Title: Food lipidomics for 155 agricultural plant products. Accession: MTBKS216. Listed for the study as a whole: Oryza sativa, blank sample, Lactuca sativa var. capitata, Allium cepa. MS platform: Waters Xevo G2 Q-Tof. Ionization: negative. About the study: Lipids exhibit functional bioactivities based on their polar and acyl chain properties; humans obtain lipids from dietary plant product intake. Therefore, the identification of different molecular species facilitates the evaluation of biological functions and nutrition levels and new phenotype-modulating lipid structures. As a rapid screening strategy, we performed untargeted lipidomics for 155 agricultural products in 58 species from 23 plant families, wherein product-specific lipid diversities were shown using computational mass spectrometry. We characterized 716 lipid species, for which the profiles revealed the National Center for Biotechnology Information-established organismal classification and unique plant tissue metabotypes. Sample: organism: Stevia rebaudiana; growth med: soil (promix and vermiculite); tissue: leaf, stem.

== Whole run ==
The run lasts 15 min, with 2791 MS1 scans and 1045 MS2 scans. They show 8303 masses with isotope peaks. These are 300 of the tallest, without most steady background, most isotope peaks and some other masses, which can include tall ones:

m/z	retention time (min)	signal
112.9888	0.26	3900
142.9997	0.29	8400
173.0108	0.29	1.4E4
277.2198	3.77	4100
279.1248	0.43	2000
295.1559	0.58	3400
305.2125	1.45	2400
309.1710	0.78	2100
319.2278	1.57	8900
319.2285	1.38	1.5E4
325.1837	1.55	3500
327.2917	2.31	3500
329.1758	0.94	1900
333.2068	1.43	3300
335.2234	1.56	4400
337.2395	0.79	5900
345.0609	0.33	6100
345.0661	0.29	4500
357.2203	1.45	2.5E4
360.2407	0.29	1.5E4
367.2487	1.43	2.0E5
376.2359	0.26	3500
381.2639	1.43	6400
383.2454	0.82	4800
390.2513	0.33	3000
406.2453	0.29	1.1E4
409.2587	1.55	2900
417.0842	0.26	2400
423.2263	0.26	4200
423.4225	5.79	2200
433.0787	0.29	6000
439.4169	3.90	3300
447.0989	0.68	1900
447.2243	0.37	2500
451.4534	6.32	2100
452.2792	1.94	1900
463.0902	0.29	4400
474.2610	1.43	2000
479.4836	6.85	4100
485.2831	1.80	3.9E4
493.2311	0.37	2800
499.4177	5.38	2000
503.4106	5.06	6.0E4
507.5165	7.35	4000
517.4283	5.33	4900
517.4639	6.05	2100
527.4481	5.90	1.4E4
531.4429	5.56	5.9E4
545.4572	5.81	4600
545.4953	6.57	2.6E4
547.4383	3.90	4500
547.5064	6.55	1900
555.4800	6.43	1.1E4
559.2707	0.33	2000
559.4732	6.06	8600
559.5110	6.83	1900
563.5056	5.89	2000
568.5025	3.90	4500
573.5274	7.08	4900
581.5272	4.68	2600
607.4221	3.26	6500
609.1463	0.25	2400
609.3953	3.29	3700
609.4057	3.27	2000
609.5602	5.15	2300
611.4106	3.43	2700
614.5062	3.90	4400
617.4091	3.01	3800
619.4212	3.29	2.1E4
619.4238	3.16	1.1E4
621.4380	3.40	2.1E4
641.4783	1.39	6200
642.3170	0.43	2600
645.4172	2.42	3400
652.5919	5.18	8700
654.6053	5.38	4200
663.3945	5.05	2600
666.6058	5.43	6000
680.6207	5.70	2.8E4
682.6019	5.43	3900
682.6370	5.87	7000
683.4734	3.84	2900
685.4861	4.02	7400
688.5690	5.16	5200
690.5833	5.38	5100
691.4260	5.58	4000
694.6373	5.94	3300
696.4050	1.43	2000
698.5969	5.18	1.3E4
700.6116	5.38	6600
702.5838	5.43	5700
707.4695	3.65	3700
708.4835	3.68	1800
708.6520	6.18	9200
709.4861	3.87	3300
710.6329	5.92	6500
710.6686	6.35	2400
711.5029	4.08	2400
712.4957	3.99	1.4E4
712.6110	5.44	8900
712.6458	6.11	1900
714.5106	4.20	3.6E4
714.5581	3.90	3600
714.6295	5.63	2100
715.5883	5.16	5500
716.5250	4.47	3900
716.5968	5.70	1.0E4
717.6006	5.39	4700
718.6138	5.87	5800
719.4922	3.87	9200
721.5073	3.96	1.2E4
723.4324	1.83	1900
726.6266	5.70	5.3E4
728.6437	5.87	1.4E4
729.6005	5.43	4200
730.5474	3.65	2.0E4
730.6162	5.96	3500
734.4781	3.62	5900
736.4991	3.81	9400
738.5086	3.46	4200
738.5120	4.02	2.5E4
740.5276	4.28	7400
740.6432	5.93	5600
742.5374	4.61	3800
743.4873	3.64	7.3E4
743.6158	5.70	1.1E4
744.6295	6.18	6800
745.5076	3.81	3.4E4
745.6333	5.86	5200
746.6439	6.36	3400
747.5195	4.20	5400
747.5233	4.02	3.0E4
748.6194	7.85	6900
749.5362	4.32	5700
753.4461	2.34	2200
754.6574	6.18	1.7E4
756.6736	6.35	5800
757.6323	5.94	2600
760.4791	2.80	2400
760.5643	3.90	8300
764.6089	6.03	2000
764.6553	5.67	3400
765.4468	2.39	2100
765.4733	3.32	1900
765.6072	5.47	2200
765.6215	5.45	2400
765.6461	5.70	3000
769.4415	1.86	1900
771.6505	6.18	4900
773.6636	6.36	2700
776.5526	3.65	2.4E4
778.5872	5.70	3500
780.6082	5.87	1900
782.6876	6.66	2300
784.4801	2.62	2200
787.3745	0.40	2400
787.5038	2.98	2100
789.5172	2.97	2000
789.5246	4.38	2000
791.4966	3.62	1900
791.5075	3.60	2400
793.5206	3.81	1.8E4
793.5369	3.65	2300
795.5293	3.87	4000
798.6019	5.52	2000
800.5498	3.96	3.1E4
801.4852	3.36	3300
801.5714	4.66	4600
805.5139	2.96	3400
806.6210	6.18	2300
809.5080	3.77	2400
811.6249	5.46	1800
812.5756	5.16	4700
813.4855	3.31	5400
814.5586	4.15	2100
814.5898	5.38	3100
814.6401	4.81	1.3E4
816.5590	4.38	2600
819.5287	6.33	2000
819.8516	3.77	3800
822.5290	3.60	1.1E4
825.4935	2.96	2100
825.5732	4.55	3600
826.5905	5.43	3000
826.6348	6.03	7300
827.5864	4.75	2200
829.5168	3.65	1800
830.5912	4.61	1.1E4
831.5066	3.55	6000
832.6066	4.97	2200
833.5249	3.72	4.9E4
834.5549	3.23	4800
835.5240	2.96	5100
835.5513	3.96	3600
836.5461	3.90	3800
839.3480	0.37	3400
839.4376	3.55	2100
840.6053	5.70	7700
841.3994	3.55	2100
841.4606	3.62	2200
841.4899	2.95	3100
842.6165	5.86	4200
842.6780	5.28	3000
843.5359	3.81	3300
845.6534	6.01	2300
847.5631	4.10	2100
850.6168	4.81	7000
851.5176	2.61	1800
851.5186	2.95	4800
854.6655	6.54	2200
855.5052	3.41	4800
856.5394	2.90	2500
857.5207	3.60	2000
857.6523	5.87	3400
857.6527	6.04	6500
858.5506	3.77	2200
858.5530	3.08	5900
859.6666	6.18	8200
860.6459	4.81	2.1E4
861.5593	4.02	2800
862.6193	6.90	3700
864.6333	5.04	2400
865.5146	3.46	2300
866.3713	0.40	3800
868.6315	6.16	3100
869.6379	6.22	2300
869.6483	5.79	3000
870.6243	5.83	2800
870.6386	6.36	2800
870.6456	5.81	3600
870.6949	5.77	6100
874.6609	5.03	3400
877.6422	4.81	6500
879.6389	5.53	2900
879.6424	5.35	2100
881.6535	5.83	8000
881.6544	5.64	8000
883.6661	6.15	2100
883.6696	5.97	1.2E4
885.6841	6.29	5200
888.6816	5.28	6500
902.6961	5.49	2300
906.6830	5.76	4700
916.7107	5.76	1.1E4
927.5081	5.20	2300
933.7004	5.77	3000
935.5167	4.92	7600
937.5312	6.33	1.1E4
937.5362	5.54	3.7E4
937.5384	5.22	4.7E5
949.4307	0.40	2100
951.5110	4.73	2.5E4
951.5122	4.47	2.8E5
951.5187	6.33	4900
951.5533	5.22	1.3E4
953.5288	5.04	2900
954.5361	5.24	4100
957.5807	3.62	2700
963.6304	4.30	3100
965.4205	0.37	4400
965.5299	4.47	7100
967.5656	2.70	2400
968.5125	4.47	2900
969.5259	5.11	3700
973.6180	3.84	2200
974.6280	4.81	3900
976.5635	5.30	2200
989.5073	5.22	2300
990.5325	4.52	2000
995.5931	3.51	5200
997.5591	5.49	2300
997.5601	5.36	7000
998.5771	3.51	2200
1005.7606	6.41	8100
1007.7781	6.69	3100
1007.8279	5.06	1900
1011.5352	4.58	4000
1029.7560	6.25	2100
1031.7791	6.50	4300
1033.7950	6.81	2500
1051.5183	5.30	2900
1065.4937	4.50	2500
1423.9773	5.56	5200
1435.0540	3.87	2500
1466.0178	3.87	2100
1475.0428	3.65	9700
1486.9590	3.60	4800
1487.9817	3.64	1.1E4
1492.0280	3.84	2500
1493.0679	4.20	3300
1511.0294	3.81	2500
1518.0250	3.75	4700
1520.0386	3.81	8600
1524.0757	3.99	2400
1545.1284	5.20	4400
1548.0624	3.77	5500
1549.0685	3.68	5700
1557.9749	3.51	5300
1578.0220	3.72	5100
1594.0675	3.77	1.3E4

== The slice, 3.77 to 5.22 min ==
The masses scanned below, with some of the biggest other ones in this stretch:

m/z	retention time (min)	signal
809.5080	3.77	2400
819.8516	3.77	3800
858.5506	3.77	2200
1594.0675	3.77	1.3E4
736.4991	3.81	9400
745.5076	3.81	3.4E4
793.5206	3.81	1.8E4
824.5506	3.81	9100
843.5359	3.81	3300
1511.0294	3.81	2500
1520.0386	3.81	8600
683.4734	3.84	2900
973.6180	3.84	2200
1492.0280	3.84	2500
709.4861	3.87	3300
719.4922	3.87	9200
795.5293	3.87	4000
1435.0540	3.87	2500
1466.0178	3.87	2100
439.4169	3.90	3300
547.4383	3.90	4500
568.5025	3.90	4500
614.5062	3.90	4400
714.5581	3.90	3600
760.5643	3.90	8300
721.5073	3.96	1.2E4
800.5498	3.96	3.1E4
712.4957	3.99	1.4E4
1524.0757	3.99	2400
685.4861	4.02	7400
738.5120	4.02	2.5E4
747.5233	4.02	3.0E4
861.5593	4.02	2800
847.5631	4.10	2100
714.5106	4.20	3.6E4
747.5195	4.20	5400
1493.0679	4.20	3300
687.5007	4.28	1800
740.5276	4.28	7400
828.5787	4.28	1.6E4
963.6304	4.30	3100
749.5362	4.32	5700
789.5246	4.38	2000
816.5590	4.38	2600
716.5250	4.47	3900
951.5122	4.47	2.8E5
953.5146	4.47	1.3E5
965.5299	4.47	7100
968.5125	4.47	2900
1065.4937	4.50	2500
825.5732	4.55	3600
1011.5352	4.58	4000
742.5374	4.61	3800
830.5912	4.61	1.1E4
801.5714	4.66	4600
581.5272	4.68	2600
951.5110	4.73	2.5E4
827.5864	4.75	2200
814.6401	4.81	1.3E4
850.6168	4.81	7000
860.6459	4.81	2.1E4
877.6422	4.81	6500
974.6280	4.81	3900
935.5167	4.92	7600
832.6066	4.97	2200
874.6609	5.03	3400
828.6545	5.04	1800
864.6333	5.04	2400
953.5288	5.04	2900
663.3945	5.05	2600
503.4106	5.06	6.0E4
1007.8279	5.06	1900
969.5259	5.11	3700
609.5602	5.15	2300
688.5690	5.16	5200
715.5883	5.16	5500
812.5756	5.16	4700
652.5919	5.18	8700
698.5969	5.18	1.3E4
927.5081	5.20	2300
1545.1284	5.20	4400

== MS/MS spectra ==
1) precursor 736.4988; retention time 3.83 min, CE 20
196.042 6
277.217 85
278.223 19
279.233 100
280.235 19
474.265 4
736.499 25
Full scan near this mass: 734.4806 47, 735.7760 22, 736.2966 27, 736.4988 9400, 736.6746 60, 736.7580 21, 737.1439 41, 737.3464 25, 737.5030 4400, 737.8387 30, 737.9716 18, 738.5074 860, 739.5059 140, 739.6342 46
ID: Ion C41H71NO8P-, likely [M-H]- of C41H72NO8P; structure open. (p = 0.98). Likely class: Glycerophospholipids.
Assigned peaks: 277.217 C18H29O2- | 279.233 C18H31O2- | 474.265 C23H41NO7P- | 736.499 C41H71NO8P- precursor

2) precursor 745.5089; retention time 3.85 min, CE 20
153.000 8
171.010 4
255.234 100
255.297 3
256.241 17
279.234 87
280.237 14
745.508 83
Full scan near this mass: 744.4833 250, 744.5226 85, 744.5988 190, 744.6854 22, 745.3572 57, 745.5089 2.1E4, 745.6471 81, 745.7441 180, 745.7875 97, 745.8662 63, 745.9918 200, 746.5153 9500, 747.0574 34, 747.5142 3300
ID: Ion C40H74O10P-, likely [M-H]- of C40H75O10P; structure open. (p = 1.00). Likely class: Glycerophospholipids.
Assigned peaks: 255.234 C16H31O2- | 279.234 C18H31O2- | 745.508 C40H74O10P- precursor

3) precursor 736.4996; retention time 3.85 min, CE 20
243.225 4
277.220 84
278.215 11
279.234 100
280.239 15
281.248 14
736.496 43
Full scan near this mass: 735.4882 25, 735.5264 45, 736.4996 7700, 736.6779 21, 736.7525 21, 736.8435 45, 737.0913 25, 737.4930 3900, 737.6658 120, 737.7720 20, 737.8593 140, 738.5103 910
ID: Level 3: PE 18:2_18:3 | C41H72NO8P | [M-H]-.
Assigned peaks: 277.220 C18H29O2- | 278.215 C17H28NO2- | 279.234 C18H31O2- | 281.248 C18H33O2- | 736.496 C41H71NO8P- precursor

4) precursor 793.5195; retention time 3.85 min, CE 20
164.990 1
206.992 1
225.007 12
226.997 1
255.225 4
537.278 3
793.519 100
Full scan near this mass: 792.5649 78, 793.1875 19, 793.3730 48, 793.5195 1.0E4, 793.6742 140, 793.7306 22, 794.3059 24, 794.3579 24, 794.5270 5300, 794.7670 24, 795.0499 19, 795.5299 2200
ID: Level 3: SQDG 32:0 | C41H78O12S | [M-H]-.
Assigned peaks: 537.278 C25H45O10S- | 793.519 C41H77O12S- precursor

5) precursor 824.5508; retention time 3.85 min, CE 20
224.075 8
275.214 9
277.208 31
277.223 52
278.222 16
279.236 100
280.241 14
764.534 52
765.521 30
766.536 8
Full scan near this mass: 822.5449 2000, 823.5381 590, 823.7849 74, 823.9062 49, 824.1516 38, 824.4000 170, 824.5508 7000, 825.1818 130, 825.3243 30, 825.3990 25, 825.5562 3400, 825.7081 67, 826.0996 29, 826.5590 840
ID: Ion C45H79NO10P-, likely [M+HCOO]- of C44H78NO8P; structure open.

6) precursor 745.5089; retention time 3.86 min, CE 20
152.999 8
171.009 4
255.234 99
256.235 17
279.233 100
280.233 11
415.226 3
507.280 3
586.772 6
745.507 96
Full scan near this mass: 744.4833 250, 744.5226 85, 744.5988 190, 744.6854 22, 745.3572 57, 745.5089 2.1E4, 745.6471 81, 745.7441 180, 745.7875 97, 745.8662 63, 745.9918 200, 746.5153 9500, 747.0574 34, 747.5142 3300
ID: Ion C40H74O10P-, likely [M-H]- of C40H75O10P; structure open. (p = 0.97).
Assigned peaks: 255.234 C16H31O2- | 279.233 C18H31O2- | 745.507 C40H74O10P- precursor

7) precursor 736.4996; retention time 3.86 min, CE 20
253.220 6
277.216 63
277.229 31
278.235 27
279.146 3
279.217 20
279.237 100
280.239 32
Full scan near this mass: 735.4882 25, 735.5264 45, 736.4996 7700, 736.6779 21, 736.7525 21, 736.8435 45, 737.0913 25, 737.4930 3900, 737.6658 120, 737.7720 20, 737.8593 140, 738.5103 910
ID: Level 3: PE 18:2_18:3 | C41H72NO8P | [M-H]-. Double-bond positions are not determined.
Assigned peaks: 277.216 C18H29O2- | 278.235 C14H32NO4- | 279.217 C14H31O5-

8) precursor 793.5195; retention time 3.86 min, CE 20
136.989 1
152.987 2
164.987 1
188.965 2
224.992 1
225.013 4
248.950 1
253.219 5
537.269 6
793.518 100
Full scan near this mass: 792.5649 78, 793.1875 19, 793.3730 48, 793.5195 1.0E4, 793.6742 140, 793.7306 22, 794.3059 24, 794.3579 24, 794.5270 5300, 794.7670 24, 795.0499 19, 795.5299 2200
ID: Ion formula probably C41H77O12S-.

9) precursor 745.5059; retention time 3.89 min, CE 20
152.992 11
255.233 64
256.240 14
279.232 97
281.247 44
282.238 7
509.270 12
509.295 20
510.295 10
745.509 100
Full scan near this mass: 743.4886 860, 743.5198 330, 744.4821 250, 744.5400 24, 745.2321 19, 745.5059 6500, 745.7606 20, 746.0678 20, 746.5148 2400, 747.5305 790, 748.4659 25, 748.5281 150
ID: Ion C40H74O10P-, likely [M-H]- of C40H75O10P; structure open. (p = 0.90).
Assigned peaks: 255.233 C16H31O2- | 279.232 C18H31O2- | 281.247 C18H33O2- | 745.509 C40H74O10P- precursor

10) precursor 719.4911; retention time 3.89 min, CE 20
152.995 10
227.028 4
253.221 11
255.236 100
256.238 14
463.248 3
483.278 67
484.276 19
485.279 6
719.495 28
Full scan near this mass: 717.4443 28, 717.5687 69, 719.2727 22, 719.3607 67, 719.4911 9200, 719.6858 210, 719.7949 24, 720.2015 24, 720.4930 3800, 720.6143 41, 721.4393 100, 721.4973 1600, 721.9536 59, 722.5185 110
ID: Ion C38H72O10P-, likely [M-H]- of C38H73O10P; structure open. (p = 0.99). Likely class: Glycerophospholipids.
Assigned peaks: 152.995 C3H6O5P- | 255.236 C16H31O2- | 483.278 C22H44O9P- | 719.495 C38H72O10P- precursor

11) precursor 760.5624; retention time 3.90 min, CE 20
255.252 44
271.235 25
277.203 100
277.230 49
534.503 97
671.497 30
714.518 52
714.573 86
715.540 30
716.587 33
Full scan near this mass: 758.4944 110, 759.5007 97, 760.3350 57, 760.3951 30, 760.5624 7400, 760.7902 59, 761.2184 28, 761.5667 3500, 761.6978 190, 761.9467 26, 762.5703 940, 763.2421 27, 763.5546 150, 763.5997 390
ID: Composition C41H78NO11-; not identified further. This scan alone may not settle the call. (p = 0.95).
Assigned peaks: 277.203 C14H29O5- | 534.503 C38H64N- | 671.497 C41H67O7- | 714.518 C39H72NO10- (C2H6O lost) | 715.540 C40H75O10- (CH3NO lost)

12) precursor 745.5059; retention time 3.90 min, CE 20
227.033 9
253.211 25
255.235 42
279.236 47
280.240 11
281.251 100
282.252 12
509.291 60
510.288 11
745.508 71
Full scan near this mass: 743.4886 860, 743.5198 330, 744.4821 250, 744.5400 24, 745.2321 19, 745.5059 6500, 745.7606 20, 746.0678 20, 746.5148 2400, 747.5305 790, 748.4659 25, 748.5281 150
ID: Level 3: PG 16:0_18:2 | C40H75O10P | [M-H]-.
Assigned peaks: 227.033 C6H12O7P- | 255.235 C16H31O2- | 279.236 C18H31O2- | 281.251 C18H33O2- | 509.291 C24H46O9P- | 745.508 C40H74O10P- precursor

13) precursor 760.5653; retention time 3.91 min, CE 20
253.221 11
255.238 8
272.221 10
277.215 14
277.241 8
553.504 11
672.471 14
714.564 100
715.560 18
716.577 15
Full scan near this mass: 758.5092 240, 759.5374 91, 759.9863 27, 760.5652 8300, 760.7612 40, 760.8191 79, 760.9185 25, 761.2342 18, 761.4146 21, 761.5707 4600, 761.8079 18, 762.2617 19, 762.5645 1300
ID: Composition C41H78NO11-; not identified further. This scan alone may not settle the call.

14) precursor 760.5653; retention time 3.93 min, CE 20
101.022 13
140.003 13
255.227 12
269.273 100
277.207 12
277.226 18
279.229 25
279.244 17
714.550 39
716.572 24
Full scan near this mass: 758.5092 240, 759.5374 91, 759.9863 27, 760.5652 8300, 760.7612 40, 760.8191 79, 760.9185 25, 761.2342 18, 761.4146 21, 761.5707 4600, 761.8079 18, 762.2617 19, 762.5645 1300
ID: Composition C41H78NO11-; not identified further. This scan alone may not settle the call. (p = 0.96).
Assigned peaks: 714.550 C40H76NO9- (CH2O2 lost) | 716.572 C40H78NO9- (CO2 lost)

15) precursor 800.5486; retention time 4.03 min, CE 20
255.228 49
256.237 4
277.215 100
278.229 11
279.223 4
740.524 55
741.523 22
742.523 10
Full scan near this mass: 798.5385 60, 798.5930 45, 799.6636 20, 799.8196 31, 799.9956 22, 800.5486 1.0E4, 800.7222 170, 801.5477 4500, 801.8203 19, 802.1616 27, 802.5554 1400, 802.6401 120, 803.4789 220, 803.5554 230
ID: Composition C43H79NO10P-; not identified further. This scan alone may not settle the call.

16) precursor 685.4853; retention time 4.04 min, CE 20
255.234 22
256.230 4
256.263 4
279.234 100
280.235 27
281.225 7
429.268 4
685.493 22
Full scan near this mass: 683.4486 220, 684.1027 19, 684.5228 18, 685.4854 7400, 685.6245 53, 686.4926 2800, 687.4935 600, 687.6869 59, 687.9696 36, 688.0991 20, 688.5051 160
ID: Ion C38H70O8P-, likely [M-H]- of C38H71O8P; structure open. (p = 0.98). Likely class: Glycerophospholipids.
Assigned peaks: 255.234 C16H31O2- | 279.234 C18H31O2- | 281.225 C14H34O3P-

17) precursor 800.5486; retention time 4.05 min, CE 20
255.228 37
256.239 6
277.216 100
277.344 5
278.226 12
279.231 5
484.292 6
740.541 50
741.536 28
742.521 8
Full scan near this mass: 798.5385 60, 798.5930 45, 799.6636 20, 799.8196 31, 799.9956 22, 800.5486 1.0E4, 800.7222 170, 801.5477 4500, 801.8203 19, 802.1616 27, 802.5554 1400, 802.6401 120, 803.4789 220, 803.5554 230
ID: Ion C43H79NO10P-, likely [M+HCOO]- of C42H78NO8P; structure open. This scan alone may not settle the call. (p = 0.92).
Assigned peaks: 277.216 C18H29O2-

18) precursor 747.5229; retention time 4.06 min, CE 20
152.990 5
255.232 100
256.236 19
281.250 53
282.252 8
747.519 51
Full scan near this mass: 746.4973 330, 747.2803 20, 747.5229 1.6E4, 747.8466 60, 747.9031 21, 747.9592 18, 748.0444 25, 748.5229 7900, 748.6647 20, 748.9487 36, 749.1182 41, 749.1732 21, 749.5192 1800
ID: Ion formula probably C40H76O10P-.
Assigned peaks: 255.232 C16H31O2- | 281.250 C18H33O2- | 747.519 C40H76O10P- precursor

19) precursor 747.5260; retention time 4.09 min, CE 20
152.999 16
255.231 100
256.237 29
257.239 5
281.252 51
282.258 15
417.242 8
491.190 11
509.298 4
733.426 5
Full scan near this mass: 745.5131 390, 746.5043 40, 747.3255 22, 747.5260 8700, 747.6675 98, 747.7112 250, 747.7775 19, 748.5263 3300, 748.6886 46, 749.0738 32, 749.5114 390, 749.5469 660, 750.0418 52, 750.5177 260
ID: Composition C40H76O10P-; not identified further. This scan alone may not settle the call.

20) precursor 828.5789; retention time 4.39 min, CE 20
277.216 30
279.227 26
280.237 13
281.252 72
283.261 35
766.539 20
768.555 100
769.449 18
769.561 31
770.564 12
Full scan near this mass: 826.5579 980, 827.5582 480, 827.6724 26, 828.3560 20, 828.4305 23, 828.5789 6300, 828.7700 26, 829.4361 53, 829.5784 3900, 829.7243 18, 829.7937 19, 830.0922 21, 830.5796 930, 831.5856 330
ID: Tentatively the lipid PC 36:3 (C44H82NO8P, [M+HCOO]-). (p = 0.52).
Assigned peaks: 277.216 C18H29O2- | 766.539 C43H77NO8P- (C2H6O2 lost) | 768.555 C43H79NO8P- (C2H4O2 lost)

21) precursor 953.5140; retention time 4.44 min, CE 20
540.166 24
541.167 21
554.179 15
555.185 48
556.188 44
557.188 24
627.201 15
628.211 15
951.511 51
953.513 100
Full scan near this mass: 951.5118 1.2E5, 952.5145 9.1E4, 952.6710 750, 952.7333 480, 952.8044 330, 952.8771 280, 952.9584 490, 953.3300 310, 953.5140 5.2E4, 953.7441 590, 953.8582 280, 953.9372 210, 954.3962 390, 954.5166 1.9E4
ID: No confident formula. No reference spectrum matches.

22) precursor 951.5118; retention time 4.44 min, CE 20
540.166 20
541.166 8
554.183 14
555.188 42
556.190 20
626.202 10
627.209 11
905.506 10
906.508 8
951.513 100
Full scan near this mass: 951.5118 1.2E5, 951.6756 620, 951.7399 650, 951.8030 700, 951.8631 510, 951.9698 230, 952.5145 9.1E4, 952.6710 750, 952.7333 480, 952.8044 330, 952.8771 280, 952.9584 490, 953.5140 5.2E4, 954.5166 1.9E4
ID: Losses from the precursor: CH2O2 to 905.506. No confident formula. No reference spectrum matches.

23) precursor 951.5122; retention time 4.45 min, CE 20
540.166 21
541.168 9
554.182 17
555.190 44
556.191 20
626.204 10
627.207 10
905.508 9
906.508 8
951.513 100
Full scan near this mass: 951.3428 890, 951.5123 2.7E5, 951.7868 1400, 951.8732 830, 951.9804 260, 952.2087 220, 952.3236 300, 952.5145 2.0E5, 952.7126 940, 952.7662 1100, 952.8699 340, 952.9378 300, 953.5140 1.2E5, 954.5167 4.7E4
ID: Losses from the precursor: CH2O2 to 905.508. No confident formula. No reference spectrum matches.

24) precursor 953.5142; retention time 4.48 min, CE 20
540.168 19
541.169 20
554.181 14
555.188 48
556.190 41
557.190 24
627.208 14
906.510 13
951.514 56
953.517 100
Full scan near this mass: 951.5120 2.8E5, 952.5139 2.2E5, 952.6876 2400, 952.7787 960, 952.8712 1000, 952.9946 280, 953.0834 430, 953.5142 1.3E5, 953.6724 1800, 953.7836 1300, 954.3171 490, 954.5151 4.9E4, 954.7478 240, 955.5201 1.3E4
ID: No confident formula. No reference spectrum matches.

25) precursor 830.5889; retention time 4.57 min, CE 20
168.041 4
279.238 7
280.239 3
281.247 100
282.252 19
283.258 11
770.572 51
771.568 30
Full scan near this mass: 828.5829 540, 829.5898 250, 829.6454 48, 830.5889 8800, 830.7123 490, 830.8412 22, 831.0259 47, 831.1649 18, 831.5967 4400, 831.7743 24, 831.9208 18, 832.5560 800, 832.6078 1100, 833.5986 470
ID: Ion C45H85NO10P-, likely [M+HCOO]- of C44H84NO8P; structure open. (p = 0.94). Likely class: Glycerophospholipids.
Assigned peaks: 281.247 C18H33O2- | 770.572 C43H81NO8P- (C2H4O2 lost)

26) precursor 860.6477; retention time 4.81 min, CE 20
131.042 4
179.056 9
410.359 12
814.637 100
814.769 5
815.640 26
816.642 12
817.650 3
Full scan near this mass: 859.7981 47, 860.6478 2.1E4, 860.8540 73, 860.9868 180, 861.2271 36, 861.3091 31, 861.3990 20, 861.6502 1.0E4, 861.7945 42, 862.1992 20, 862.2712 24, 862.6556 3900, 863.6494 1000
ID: Tentative: HexCer 40:1;O4 (C46H89NO10, [M+HCOO]-).
Assigned peaks: 179.056 C6H11O6- | 814.637 C46H88NO10- (CH2O2 lost) | 817.650 C46H89O11- (HNCO lost)

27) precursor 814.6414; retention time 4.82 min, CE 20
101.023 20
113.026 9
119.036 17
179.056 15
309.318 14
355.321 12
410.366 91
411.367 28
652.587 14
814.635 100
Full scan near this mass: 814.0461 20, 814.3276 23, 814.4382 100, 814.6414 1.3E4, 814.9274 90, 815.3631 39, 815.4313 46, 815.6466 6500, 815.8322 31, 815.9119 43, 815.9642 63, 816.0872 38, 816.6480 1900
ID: Elutes with scan 26, and the two masses fit one molecule, C46H89NO10, as [M+HCOO]- there and [M-H]- here. Tentatively the lipid HexCer 40:1;O4 (C46H89NO10, [M-H]-). (p = 0.65).
Assigned peaks: 101.023 C4H5O3- | 113.026 C5H5O3- | 119.036 C4H7O4- | 179.056 C6H11O6- | 309.318 C21H41O- | 355.321 C22H43O3- | 410.366 C25H48NO3- | 652.587 C40H78NO5- | 814.635 C46H88NO10- precursor

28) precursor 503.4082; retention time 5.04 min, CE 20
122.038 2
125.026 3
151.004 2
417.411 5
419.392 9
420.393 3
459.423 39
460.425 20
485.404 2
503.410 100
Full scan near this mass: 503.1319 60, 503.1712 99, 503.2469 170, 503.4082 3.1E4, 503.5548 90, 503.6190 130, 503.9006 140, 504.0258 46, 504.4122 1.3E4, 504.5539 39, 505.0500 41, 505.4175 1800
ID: Ion C32H55O4-, likely [M-H]- of C32H56O4; structure open. (p = 0.98). Likely class: Organooxygen compounds.
Assigned peaks: 125.026 C6H5O3- | 417.411 C29H53O- (C3H2O3 lost) | 419.392 C28H51O2- (C4H4O2 lost) | 459.423 C31H55O2- (CO2 lost) | 485.404 C32H53O3- (H2O lost) | 503.410 C32H55O4- precursor
Possible structures for C32H56O4 [M-H]- (probability): 1-(2,4,6-trihydroxyphenyl)hexacosan-1-one, CCCCCCCCCCCCCCCCCCCCCCCCCC(=O)c1c(O)cc(O)cc1O, p=46% | other, p=54%

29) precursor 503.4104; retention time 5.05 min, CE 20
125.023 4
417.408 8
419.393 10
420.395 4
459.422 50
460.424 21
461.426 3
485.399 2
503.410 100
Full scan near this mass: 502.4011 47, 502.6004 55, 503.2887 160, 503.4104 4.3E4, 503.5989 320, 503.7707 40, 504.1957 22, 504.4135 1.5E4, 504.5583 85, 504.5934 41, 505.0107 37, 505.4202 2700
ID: Ion C32H55O4-, likely [M-H]- of C32H56O4; structure open. (p = 0.98). Likely class: Organooxygen compounds.
Assigned peaks: 417.408 C29H53O- (C3H2O3 lost) | 419.393 C28H51O2- (C4H4O2 lost) | 459.422 C31H55O2- (CO2 lost) | 485.399 C32H53O3- (H2O lost) | 503.410 C32H55O4- precursor
Possible structures for C32H56O4 [M-H]- (probability): 1-(2,4,6-trihydroxyphenyl)hexacosan-1-one, CCCCCCCCCCCCCCCCCCCCCCCCCC(=O)c1c(O)cc(O)cc1O, p=46% | other, p=54%

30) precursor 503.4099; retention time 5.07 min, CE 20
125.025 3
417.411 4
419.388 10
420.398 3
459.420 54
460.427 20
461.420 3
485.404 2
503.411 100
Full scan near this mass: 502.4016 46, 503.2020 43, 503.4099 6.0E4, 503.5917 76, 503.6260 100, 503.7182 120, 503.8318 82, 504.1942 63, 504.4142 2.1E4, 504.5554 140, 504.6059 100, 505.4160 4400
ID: Ion C32H55O4-, likely [M-H]- of C32H56O4; structure open. (p = 0.98). Likely class: Organooxygen compounds.
Assigned peaks: 125.025 C6H5O3- | 417.411 C29H53O- (C3H2O3 lost) | 419.388 C28H51O2- (C4H4O2 lost) | 459.420 C31H55O2- (CO2 lost) | 485.404 C32H53O3- (H2O lost) | 503.411 C32H55O4- precursor
Possible structures for C32H56O4 [M-H]- (probability): 1-(2,4,6-trihydroxyphenyl)hexacosan-1-one, CCCCCCCCCCCCCCCCCCCCCCCCCC(=O)c1c(O)cc(O)cc1O, p=46% | other, p=54%

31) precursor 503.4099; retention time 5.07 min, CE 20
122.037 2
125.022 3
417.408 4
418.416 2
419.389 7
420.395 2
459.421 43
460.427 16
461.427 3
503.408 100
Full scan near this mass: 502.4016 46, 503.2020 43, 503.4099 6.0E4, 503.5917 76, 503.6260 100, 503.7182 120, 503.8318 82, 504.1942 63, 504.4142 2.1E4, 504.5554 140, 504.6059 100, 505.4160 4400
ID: Ion C32H55O4-, likely [M-H]- of C32H56O4; structure open. (p = 0.98). Likely class: Organooxygen compounds.
Assigned peaks: 417.408 C29H53O- (C3H2O3 lost) | 419.389 C28H51O2- (C4H4O2 lost) | 459.421 C31H55O2- (CO2 lost) | 503.408 C32H55O4- precursor
Possible structures for C32H56O4 [M-H]- (probability): 1-(2,4,6-trihydroxyphenyl)hexacosan-1-one, CCCCCCCCCCCCCCCCCCCCCCCCCC(=O)c1c(O)cc(O)cc1O, p=46% | other, p=54%

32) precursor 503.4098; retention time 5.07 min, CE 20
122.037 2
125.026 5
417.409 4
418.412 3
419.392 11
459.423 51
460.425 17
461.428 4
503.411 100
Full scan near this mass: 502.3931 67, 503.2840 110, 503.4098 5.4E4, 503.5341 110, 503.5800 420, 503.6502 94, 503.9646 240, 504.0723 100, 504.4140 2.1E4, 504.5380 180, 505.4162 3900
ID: Ion C32H55O4-, likely [M-H]- of C32H56O4; structure open. (p = 0.98). Likely class: Organooxygen compounds.
Assigned peaks: 417.409 C29H53O- (C3H2O3 lost) | 419.392 C28H51O2- (C4H4O2 lost) | 459.423 C31H55O2- (CO2 lost) | 503.411 C32H55O4- precursor
Possible structures for C32H56O4 [M-H]- (probability): 1-(2,4,6-trihydroxyphenyl)hexacosan-1-one, CCCCCCCCCCCCCCCCCCCCCCCCCC(=O)c1c(O)cc(O)cc1O, p=46% | other, p=54%

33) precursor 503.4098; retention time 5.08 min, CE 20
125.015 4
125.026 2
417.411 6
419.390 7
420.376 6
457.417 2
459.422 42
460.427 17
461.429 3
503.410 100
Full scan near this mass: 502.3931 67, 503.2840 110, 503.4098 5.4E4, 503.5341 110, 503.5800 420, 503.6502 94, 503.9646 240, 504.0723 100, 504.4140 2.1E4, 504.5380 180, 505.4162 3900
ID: Ion C32H55O4-, likely [M-H]- of C32H56O4; structure open. (p = 0.96). Likely class: Organooxygen compounds.
Assigned peaks: 125.026 C6H5O3- | 417.411 C29H53O- (C3H2O3 lost) | 419.390 C28H51O2- (C4H4O2 lost) | 459.422 C31H55O2- (CO2 lost) | 503.410 C32H55O4- precursor
Possible structures for C32H56O4 [M-H]- (probability): 1-(2,4,6-trihydroxyphenyl)hexacosan-1-one, CCCCCCCCCCCCCCCCCCCCCCCCCC(=O)c1c(O)cc(O)cc1O, p=46% | other, p=54%

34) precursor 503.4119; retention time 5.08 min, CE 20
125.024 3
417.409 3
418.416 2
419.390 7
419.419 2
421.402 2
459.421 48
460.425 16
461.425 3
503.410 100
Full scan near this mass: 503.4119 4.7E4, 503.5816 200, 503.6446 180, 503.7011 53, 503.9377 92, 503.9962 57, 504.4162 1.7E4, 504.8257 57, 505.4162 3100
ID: Ion C32H55O4-, likely [M-H]- of C32H56O4; structure open. (p = 0.98). Likely class: Organooxygen compounds.
Assigned peaks: 125.024 C6H5O3- | 417.409 C29H53O- (C3H2O3 lost) | 419.390 C28H51O2- (C4H4O2 lost) | 459.421 C31H55O2- (CO2 lost) | 503.410 C32H55O4- precursor
Possible structures for C32H56O4 [M-H]- (probability): 1-(2,4,6-trihydroxyphenyl)hexacosan-1-one, CCCCCCCCCCCCCCCCCCCCCCCCCC(=O)c1c(O)cc(O)cc1O, p=46% | other, p=54%

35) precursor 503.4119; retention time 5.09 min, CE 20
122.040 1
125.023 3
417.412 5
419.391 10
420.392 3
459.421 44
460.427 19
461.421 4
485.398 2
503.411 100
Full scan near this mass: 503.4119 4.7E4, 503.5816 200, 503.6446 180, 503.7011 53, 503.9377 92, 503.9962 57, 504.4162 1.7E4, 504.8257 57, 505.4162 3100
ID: Ion C32H55O4-, likely [M-H]- of C32H56O4; structure open. (p = 0.98). Likely class: Organooxygen compounds.
Assigned peaks: 417.412 C29H53O- (C3H2O3 lost) | 419.391 C28H51O2- (C4H4O2 lost) | 459.421 C31H55O2- (CO2 lost) | 503.411 C32H55O4- precursor
Possible structures for C32H56O4 [M-H]- (probability): 1-(2,4,6-trihydroxyphenyl)hexacosan-1-one, CCCCCCCCCCCCCCCCCCCCCCCCCC(=O)c1c(O)cc(O)cc1O, p=46% | other, p=54%

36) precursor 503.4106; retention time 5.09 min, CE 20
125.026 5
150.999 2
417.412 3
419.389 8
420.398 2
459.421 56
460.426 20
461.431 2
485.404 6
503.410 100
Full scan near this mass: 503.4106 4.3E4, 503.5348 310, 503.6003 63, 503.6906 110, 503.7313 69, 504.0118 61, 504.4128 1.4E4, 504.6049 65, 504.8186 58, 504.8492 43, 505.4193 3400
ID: Ion C32H55O4-, likely [M-H]- of C32H56O4; structure open. (p = 0.98). Likely class: Organooxygen compounds.
Assigned peaks: 417.412 C29H53O- (C3H2O3 lost) | 419.389 C28H51O2- (C4H4O2 lost) | 459.421 C31H55O2- (CO2 lost) | 485.404 C32H53O3- (H2O lost) | 503.410 C32H55O4- precursor
Possible structures for C32H56O4 [M-H]- (probability): 1-(2,4,6-trihydroxyphenyl)hexacosan-1-one, CCCCCCCCCCCCCCCCCCCCCCCCCC(=O)c1c(O)cc(O)cc1O, p=46% | other, p=54%

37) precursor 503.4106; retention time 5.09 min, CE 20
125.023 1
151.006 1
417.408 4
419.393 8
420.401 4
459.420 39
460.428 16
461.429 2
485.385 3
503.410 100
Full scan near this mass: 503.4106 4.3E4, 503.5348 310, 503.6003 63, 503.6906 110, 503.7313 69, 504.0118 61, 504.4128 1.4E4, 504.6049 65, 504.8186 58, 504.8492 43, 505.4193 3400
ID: Ion C32H55O4-, likely [M-H]- of C32H56O4; structure open. (p = 0.98). Likely class: Organooxygen compounds.
Assigned peaks: 417.408 C29H53O- (C3H2O3 lost) | 419.393 C28H51O2- (C4H4O2 lost) | 459.420 C31H55O2- (CO2 lost) | 503.410 C32H55O4- precursor
Possible structures for C32H56O4 [M-H]- (probability): 1-(2,4,6-trihydroxyphenyl)hexacosan-1-one, CCCCCCCCCCCCCCCCCCCCCCCCCC(=O)c1c(O)cc(O)cc1O, p=46% | other, p=54%

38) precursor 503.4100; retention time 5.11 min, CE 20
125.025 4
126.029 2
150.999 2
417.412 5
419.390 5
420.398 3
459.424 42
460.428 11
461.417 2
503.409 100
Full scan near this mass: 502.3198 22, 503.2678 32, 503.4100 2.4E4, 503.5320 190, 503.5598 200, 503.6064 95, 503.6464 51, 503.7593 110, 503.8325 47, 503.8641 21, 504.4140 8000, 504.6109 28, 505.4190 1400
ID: Ion C32H55O4-, likely [M-H]- of C32H56O4; structure open. (p = 0.97). Likely class: Organooxygen compounds.
Assigned peaks: 125.025 C6H5O3- | 417.412 C29H53O- (C3H2O3 lost) | 419.390 C28H51O2- (C4H4O2 lost) | 459.424 C31H55O2- (CO2 lost) | 503.409 C32H55O4- precursor
Possible structures for C32H56O4 [M-H]- (probability): 1-(2,4,6-trihydroxyphenyl)hexacosan-1-one, CCCCCCCCCCCCCCCCCCCCCCCCCC(=O)c1c(O)cc(O)cc1O, p=46% | other, p=54%

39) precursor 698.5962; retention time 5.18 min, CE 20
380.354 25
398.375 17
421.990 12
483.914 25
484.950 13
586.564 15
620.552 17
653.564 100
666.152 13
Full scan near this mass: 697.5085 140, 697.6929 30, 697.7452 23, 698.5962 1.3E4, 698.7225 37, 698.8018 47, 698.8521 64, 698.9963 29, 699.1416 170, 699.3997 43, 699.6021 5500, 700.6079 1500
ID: Composition C41H80NO7-; not identified further. This ion alone may not settle the call. (p = 0.96).
Assigned peaks: 380.354 C24H46NO2- | 586.564 C39H72NO2- | 620.552 C35H74NO7- (C6H6 lost)

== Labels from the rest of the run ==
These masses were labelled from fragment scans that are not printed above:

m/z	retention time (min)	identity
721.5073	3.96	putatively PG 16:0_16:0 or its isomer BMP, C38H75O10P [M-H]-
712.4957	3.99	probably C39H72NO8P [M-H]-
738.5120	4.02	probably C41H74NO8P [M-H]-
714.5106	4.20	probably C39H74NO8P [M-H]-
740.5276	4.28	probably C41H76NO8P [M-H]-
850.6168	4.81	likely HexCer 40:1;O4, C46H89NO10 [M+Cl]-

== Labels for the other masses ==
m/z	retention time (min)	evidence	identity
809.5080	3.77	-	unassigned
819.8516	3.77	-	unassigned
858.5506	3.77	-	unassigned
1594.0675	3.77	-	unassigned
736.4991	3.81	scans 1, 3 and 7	PE 18:2_18:3, C41H72NO8P [M-H]-
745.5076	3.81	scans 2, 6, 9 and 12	PG 16:0_18:2 or its isomer BMP, C40H75O10P [M-H]-
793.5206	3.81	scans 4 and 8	SQDG 32:0, C41H78O12S [M-H]-
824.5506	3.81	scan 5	probably C44H78NO8P [M+HCOO]-
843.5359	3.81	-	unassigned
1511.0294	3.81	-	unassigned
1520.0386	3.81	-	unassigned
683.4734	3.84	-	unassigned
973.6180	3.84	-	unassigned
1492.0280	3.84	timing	probably [2M-H]- of the molecule that gives 745.5076 (PG 16:0_18:2 or its isomer BMP)
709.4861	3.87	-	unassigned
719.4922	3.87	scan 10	probably C38H73O10P [M-H]-
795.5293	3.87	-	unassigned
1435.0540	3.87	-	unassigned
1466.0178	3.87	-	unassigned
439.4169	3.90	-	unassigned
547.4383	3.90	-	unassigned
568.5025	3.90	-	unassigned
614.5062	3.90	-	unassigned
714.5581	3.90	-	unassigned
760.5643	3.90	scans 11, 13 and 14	probably C41H78NO11-
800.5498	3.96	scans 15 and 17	probably C42H78NO8P [M+HCOO]-
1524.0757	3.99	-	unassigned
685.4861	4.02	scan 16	probably C38H71O8P [M-H]-
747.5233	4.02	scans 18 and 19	tentatively C40H76O10P-
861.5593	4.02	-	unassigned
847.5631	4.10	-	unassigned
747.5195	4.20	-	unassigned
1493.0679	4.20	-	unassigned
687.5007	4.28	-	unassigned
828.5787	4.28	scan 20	tentatively PC 36:3, C44H82NO8P [M+HCOO]-
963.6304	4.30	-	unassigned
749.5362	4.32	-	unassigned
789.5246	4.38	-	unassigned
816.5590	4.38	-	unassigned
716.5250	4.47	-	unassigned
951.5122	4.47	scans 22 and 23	unassigned
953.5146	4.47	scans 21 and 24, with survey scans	probably an isotope peak of 951.5122
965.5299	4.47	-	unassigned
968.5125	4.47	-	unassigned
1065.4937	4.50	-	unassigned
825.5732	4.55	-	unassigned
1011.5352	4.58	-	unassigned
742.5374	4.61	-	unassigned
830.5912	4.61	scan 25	probably C44H84NO8P [M+HCOO]-
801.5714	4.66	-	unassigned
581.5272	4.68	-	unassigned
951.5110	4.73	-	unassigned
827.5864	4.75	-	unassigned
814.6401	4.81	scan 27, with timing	probably [M-H]- of the molecule that gives 850.6168 (likely HexCer 40:1;O4)
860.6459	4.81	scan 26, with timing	probably [M+HCOO]- of the molecule that gives 850.6168 (likely HexCer 40:1;O4)
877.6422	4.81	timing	probably [M+NO3]- of the molecule that gives 850.6168 (likely HexCer 40:1;O4)
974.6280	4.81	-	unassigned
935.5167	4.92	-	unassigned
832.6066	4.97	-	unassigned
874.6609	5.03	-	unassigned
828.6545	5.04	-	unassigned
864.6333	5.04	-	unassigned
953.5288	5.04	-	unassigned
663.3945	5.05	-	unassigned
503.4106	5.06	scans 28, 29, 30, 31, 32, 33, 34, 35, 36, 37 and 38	probably C32H56O4 [M-H]-
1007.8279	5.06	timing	probably [2M-H]- of the molecule that gives 503.4106 (C32H56O4)
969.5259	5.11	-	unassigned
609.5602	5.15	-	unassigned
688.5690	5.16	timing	probably [M+Cl]- of the molecule that gives 698.5969 (C40H79NO5)
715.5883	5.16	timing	probably [M+NO3]- of the molecule that gives 698.5969 (C40H79NO5)
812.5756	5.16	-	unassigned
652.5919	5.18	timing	probably [M-H]- of the molecule that gives 698.5969 (C40H79NO5)
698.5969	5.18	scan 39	probably C41H80NO7-, which with 652.5919, 688.5690 and 715.5883 fits [M+HCOO]- of C40H79NO5
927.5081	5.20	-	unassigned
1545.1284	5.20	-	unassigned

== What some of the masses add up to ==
- At 3.81 min, 2 masses probably come from one molecule, PG 16:0_18:2 or its isomer BMP (C40H75O10P): 745.5076 [M-H]- and 1492.0280 [2M-H]-.
- At 4.81 min, 4 masses probably come from one molecule, likely HexCer 40:1;O4 (C46H89NO10): 850.6168 [M+Cl]-, 814.6401 [M-H]-, 860.6459 [M+HCOO]- and 877.6422 [M+NO3]-.
- At 5.06 min, 2 masses probably come from one molecule, C32H56O4: 503.4106 [M-H]- and 1007.8279 [2M-H]-.
- At 5.18 min, 4 masses probably come from one molecule, C40H79NO5: 698.5969 [M+HCOO]-, 652.5919 [M-H]-, 688.5690 [M+Cl]- and 715.5883 [M+NO3]-.